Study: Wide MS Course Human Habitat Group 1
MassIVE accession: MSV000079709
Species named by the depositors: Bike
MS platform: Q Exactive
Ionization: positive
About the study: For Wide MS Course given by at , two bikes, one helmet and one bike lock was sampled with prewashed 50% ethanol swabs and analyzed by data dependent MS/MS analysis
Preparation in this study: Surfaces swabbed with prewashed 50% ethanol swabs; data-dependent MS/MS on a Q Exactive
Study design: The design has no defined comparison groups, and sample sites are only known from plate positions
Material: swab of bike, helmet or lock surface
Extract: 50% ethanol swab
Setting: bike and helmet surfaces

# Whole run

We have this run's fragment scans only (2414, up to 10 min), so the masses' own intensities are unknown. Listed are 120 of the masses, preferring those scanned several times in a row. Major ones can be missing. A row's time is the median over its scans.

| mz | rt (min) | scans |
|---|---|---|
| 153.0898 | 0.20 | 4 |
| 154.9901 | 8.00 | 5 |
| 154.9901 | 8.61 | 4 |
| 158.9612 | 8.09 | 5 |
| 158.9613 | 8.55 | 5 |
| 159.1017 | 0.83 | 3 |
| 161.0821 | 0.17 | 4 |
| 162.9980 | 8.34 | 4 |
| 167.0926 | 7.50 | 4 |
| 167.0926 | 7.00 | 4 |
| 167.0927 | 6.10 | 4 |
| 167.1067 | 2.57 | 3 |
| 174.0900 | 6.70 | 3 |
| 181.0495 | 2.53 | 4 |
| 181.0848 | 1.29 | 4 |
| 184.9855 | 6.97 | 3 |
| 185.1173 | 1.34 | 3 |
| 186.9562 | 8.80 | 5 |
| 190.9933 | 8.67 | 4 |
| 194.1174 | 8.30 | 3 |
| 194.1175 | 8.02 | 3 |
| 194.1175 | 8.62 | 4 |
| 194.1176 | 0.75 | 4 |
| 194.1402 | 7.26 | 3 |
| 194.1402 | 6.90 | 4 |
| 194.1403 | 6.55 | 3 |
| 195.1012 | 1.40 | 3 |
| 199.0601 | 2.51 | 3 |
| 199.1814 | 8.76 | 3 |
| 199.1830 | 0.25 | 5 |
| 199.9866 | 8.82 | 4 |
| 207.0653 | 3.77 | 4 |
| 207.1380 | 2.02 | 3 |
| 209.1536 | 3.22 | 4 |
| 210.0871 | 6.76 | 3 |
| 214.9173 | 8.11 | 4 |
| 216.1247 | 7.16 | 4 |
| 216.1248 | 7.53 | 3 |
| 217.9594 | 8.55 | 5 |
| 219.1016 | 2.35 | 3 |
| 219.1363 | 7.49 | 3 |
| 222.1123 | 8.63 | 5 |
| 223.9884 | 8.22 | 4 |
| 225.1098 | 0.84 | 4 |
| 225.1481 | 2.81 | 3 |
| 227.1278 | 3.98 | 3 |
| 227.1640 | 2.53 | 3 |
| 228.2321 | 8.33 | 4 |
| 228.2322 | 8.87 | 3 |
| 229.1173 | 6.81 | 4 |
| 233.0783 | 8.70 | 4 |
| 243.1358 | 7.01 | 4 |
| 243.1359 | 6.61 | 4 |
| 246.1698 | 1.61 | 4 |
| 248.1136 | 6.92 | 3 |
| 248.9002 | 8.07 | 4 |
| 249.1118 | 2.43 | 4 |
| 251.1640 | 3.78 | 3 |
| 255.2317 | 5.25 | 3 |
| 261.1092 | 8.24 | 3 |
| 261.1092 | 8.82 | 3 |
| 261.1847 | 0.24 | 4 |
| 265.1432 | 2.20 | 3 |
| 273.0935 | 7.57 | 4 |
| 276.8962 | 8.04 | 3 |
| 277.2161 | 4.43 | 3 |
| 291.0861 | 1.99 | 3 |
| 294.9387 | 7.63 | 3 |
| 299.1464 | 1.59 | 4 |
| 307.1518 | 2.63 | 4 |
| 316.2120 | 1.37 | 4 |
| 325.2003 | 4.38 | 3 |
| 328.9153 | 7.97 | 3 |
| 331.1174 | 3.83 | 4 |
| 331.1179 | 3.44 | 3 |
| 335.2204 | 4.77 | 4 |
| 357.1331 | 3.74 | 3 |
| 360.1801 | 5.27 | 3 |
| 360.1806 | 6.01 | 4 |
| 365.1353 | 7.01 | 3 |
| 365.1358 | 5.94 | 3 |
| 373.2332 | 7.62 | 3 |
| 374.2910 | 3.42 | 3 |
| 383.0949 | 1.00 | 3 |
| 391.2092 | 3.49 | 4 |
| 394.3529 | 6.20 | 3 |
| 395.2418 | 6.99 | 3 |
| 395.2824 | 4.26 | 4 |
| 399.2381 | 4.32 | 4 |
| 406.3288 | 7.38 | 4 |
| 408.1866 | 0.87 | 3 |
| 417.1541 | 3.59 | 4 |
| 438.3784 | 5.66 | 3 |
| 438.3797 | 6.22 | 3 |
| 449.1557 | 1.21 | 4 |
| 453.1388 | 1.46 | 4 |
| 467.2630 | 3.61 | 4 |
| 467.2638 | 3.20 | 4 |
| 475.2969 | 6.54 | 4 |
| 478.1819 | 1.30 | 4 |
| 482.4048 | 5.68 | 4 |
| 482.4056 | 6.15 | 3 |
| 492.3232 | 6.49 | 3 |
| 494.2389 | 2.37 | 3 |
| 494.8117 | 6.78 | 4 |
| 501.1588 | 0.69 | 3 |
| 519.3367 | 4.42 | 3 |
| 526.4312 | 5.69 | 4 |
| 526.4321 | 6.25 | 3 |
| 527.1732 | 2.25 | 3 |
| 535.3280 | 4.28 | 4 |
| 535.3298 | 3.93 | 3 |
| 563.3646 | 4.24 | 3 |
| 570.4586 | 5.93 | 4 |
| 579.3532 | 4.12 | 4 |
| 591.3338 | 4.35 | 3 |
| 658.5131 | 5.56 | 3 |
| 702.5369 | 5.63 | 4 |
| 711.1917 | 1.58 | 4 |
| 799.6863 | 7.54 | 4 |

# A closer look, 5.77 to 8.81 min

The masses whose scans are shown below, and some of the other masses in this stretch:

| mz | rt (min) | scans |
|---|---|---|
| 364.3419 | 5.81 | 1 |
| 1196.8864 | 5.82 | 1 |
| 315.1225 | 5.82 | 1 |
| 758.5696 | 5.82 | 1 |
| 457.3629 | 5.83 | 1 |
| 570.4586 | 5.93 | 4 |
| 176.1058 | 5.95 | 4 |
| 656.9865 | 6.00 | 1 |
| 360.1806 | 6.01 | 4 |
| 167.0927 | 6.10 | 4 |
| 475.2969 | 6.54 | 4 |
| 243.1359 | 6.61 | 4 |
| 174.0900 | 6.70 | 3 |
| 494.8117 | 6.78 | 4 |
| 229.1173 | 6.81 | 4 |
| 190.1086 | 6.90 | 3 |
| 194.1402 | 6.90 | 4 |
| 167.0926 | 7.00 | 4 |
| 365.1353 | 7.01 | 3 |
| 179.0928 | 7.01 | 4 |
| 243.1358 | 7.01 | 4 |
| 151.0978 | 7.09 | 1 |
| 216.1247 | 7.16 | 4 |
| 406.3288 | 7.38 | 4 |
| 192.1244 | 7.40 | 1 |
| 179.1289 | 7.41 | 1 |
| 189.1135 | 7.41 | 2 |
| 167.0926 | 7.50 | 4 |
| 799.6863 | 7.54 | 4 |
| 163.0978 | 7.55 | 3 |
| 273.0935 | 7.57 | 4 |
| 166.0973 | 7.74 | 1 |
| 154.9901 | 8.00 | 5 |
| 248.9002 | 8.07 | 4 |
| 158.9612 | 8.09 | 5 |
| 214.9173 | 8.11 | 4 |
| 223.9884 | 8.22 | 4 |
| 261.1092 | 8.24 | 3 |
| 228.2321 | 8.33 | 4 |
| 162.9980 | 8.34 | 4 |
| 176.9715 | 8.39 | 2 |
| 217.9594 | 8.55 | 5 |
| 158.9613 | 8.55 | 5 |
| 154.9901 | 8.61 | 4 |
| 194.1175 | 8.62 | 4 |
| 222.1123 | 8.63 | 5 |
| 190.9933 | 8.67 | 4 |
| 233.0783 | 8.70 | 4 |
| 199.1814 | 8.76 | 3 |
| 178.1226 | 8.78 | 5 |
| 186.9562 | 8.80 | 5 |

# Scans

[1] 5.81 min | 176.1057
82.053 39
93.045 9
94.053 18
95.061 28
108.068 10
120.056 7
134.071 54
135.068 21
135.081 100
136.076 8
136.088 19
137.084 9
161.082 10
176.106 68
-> Fragments with one fitting formula: 134.071 C7H8N3+, 120.056 C6H6N3+.

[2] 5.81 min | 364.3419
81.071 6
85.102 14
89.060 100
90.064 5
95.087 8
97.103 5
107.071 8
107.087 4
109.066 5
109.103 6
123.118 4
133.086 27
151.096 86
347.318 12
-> Tentative composition C20H46NO4+. This scan alone may not settle the call. Confidence 0.70.
Annotated peaks: 151.096: C6H15O4+; 107.071: C4H11O3+; 85.102: C6H13+
Ranked candidates for C20H42O4 [M+NH4]+: 0.28 2-[2-(2-tetradecoxyethoxy)ethoxy]ethanol, CCCCCCCCCCCCCCOCCOCCOCCO; 0.04 2-[2-(2-tetradecan-2-yloxyethoxy)ethoxy]ethanol, CCCCCCCCCCCCC(C)OCCOCCOCCO; 0.68 other

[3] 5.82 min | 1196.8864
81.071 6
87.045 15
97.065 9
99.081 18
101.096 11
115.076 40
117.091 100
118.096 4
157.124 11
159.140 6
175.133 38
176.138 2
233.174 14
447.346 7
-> [M+NH4]+ of C60H122O21; best candidate, uncertain: CC(O)COC(C)COC(C)COC(C)COC(C)COC(C)COC(C)COC(C)COC(C)COC(C)COC(C)COC(C)COC(C)COC(C)COC(C)COC(C)COC(C)COC(C)COC(C)COC(C)CO. Confidence 0.66.
Annotated peaks: 447.346: C28H47O4+; 233.174: C12H25O4+; 175.133: C9H19O3+; 117.091: C6H13O2+; 115.076: C6H11O2+; 101.096: C6H13O+; 99.081: C6H11O+; 97.065: C6H9O+; 87.045: C4H7O2+
Ranked candidates for C60H122O21 [M+NH4]+: 0.66 CC(O)COC(C)COC(C)COC(C)COC(C)COC(C)COC(C)COC(C)COC(C)COC(C)COC(C)COC(C)COC(C)COC(C)COC(C)COC(C)COC(C)COC(C)COC(C)COC(C)CO; 0.34 other

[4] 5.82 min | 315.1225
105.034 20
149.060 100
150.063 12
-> [M+H]+ of C18H18O5; probably Diethylene glycol dibenzoate, O=C(OCCOCCOC(=O)c1ccccc1)c1ccccc1 or a near isomer. Confidence 0.89.
Annotated peaks: 149.060: C9H9O2+; 105.034: C7H5O+
Ranked candidates for C18H18O5 [M+H]+: 0.42 Diethylene glycol dibenzoate, O=C(OCCOCCOC(=O)c1ccccc1)c1ccccc1; 0.58 other

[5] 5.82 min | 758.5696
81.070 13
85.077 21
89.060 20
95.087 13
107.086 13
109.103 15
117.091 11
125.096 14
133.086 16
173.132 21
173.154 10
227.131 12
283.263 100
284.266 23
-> Fragments with one fitting formula: 173.154 C10H21O2+, 173.132 C13H17+, 117.091 C6H13O2+, 107.086 C8H11+, 89.060 C4H9O2+, 85.077 C4H9N2+, 81.070 C6H9+. Possible markers: 89.060 (polyethylene glycol unit).

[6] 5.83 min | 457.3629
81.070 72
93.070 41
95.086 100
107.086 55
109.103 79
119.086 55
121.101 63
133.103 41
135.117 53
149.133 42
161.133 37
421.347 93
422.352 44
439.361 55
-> Fragments with one fitting formula: 161.133 C12H17+, 149.133 C11H17+, 135.117 C10H15+, 119.086 C9H11+, 107.086 C8H11+, 95.086 C7H11+, 93.070 C7H9+, 81.070 C6H9+.

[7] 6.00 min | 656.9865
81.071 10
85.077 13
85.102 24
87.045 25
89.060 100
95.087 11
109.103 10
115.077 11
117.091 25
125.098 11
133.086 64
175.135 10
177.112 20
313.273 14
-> Fragments with one fitting formula: 117.091 C6H13O2+, 89.060 C4H9O2+, 85.102 C6H13+, 85.077 C4H9N2+. Possible markers: 89.060 (polyethylene glycol unit).

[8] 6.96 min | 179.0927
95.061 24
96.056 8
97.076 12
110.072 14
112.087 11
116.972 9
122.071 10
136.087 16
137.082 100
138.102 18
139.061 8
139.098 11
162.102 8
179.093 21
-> The ion is C8H11N4O+. Confidence 0.96.
Annotated peaks: 179.093: C8H11N4O+ precursor; 139.061: C5H7N4O+ (loss of C3H4); 137.082: C6H9N4+ (loss of C2H2O); 136.087: C7H10N3+ (loss of HNCO); 122.071: C6H8N3+ (loss of C2H3NO); 112.087: C5H10N3+ (loss of C3HNO); 110.072: C5H8N3+ (loss of C3H3NO); 97.076: C5H9N2+ (loss of C3H2N2O); 96.056: C4H6N3+ (loss of C4H5NO); 95.061: C5H7N2+ (loss of C3H4N2O)

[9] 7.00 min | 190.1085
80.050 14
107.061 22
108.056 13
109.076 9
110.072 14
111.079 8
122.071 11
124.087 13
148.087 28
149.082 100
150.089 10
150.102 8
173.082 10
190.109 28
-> The ion is C9H12N5+. Confidence 0.97.
Annotated peaks: 190.109: C9H12N5+ precursor; 173.082: C9H9N4+ (loss of NH3); 150.102: C8H12N3+ (loss of CN2); 149.082: C7H9N4+ (loss of C2H3N); 148.087: C8H10N3+ (loss of CH2N2); 124.087: C6H10N3+ (loss of C3H2N2); 122.071: C6H8N3+ (loss of C3H4N2); 110.072: C5H8N3+ (loss of C4H4N2); 109.076: C6H9N2+ (loss of C3H3N3); 108.056: C5H6N3+ (loss of C4H6N2); 107.061: C6H7N2+ (loss of C3H5N3); 80.050: C5H6N+

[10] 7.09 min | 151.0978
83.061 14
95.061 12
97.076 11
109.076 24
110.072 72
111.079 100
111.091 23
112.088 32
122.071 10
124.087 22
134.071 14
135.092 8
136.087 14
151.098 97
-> The ion is C7H11N4+. Confidence 0.99.
Annotated peaks: 151.098: C7H11N4+ precursor; 134.071: C7H8N3+ (loss of NH3); 124.087: C6H10N3+ (loss of HCN); 122.071: C6H8N3+ (loss of CH3N); 112.088: C5H10N3+ (loss of C2HN); 111.091: C6H11N2+ (loss of CN2); 110.072: C5H8N3+ (loss of C2H3N); 109.076: C6H9N2+ (loss of CH2N2); 97.076: C5H9N2+ (loss of C2H2N2); 95.061: C5H7N2+ (loss of C2H4N2); 83.061: C4H7N2+ (loss of C3H4N2)

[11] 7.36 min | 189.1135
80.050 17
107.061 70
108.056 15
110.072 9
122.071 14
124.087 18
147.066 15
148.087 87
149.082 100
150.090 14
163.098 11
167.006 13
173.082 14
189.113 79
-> Tentative composition C10H13N4+. Confidence 0.88.
Annotated peaks: 189.113: C10H13N4+ precursor; 173.082: C9H9N4+ (loss of CH4); 163.098: C8H11N4+ (loss of C2H2); 150.090: C7H10N4+•; 149.082: C7H9N4+ (loss of C3H4); 148.087: C8H10N3+ (loss of C2H3N); 147.066: C7H7N4+ (loss of C3H6); 124.087: C6H10N3+ (loss of C4H3N); 122.071: C6H8N3+ (loss of C4H5N); 110.072: C5H8N3+ (loss of C5H5N); 108.056: C5H6N3+ (loss of C5H7N); 107.061: C6H7N2+ (loss of C4H6N2); 80.050: C5H6N+

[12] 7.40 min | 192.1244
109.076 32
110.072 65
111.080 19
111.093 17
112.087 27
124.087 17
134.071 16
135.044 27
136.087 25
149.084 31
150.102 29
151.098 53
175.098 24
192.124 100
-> The ion is C9H14N5+. Confidence 0.96.
Annotated peaks: 192.124: C9H14N5+ precursor; 175.098: C9H11N4+ (loss of NH3); 151.098: C7H11N4+ (loss of C2H3N); 150.102: C8H12N3+ (loss of CH2N2); 136.087: C7H10N3+ (loss of C2H4N2); 134.071: C7H8N3+ (loss of C2H6N2); 124.087: C6H10N3+ (loss of C3H4N2); 112.087: C5H10N3+ (loss of C4H4N2); 110.072: C5H8N3+ (loss of C4H6N2); 109.076: C6H9N2+ (loss of C3H5N3)

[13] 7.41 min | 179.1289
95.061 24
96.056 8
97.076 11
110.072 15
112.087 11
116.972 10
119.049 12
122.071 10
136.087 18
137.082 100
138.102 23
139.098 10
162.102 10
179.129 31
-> The ion is C9H15N4+. Confidence 0.99.
Annotated peaks: 179.129: C9H15N4+ precursor; 162.102: C9H12N3+ (loss of NH3); 139.098: C6H11N4+ (loss of C3H4); 138.102: C7H12N3+ (loss of C2H3N); 137.082: C6H9N4+ (loss of C3H6); 136.087: C7H10N3+ (loss of C2H5N); 122.071: C6H8N3+ (loss of C3H7N); 112.087: C5H10N3+ (loss of C4H5N); 110.072: C5H8N3+ (loss of C4H7N); 97.076: C5H9N2+ (loss of C4H6N2); 96.056: C4H6N3+ (loss of C5H9N); 95.061: C5H7N2+ (loss of C4H8N2)

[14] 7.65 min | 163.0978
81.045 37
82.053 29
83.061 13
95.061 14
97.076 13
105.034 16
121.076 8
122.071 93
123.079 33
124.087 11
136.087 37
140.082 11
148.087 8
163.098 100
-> The ion is C8H11N4+. Confidence 1.00.
Annotated peaks: 163.098: C8H11N4+ precursor; 136.087: C7H10N3+ (loss of HCN); 124.087: C6H10N3+ (loss of C2HN); 122.071: C6H8N3+ (loss of C2H3N); 121.076: C7H9N2+ (loss of CH2N2); 97.076: C5H9N2+ (loss of C3H2N2); 95.061: C5H7N2+ (loss of C3H4N2); 83.061: C4H7N2+ (loss of C4H4N2); 81.045: C4H5N2+ (loss of C4H6N2)

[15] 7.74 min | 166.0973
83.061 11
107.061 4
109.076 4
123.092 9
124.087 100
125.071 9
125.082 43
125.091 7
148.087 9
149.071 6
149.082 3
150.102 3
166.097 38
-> The ion is C8H12N3O+. Confidence 0.99.
Annotated peaks: 166.097: C8H12N3O+ precursor; 149.071: C8H9N2O+ (loss of NH3); 148.087: C8H10N3+ (loss of H2O); 125.071: C6H9N2O+ (loss of C2H3N); 124.087: C6H10N3+ (loss of C2H2O); 109.076: C6H9N2+ (loss of C2H3NO); 107.061: C6H7N2+ (loss of C2H5NO); 83.061: C4H7N2+ (loss of C4H5NO)

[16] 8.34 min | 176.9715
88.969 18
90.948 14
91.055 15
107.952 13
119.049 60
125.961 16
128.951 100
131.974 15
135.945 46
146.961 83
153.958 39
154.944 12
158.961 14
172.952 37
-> Reads as inorganic or metal-containing ion. Confidence 0.80.

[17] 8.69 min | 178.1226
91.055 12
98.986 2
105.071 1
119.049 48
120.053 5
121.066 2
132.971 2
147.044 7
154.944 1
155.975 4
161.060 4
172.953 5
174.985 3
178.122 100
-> The ion is C11H16NO+. Confidence 1.00.
Annotated peaks: 178.122: C11H16NO+ precursor; 119.049: C8H7O+ (loss of C3H9N); 91.055: C7H7+ (loss of C4H9NO)

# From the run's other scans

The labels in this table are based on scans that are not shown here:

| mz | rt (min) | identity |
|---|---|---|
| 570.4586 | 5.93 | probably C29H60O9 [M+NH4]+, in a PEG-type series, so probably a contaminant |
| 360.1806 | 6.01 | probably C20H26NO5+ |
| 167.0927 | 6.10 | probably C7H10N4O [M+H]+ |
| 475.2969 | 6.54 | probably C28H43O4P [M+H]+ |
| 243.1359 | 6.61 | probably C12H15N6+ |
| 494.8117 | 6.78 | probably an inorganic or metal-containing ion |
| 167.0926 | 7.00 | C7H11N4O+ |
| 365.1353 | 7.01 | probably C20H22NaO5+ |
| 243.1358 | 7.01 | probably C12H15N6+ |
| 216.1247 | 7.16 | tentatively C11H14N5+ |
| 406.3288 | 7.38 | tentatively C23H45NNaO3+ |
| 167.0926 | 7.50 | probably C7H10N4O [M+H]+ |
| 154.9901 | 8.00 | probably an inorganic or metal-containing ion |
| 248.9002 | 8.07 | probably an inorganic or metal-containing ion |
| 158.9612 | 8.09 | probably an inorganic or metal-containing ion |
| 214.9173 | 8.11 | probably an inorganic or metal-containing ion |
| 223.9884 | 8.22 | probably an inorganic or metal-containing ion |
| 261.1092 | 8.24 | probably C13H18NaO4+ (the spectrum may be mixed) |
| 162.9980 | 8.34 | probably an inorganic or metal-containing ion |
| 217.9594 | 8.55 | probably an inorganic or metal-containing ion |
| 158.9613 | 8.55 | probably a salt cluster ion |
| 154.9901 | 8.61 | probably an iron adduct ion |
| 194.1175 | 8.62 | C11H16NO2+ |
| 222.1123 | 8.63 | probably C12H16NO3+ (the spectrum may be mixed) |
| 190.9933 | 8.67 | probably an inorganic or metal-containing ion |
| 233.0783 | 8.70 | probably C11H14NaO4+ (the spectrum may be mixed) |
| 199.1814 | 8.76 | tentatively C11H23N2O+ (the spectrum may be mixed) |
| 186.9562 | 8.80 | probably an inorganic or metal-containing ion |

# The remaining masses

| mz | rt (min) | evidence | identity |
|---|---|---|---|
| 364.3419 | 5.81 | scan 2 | tentatively C20H46NO4+, in a PEG-type series, so probably a contaminant |
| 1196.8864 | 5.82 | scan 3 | tentatively CC(O)COC(C)COC(C)COC(C)COC(C)COC(C)COC(C)COC(C)COC(C)COC(C)COC(C)COC(C)COC(C)COC(C)COC(C)COC(C)COC(C)COC(C)COC(C)COC(C)CO, C60H122O21 [M+NH4]+, usually a lab contaminant |
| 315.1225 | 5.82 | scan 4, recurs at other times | likely Diethylene glycol dibenzoate or an isomer, C18H18O5 [M+H]+, usually a lab contaminant (perhaps background, or a peak's tail) |
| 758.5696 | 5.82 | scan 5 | unassigned |
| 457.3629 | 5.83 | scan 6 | unassigned |
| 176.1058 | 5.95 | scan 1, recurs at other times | unassigned (perhaps background, or a peak's tail) |
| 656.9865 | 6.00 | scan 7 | unassigned |
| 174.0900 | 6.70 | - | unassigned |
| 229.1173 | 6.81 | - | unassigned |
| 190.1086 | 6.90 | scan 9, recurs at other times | C9H12N5+ (perhaps background, or a peak's tail) |
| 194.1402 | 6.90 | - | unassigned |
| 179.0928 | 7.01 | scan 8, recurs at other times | C8H11N4O+ (perhaps background, or a peak's tail) |
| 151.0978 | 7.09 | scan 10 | C7H11N4+ |
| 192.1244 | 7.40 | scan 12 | C9H14N5+ |
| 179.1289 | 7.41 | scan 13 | C9H15N4+ |
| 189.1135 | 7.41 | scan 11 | tentatively C10H13N4+ |
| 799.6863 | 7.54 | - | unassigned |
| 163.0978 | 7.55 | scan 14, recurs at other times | C8H11N4+ (perhaps background, or a peak's tail) |
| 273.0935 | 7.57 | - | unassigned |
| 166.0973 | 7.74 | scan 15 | C8H12N3O+ |
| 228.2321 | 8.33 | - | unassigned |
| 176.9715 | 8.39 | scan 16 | probably an inorganic or metal-containing ion |
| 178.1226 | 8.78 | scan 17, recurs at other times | C11H16NO+ (perhaps background, or a peak's tail) |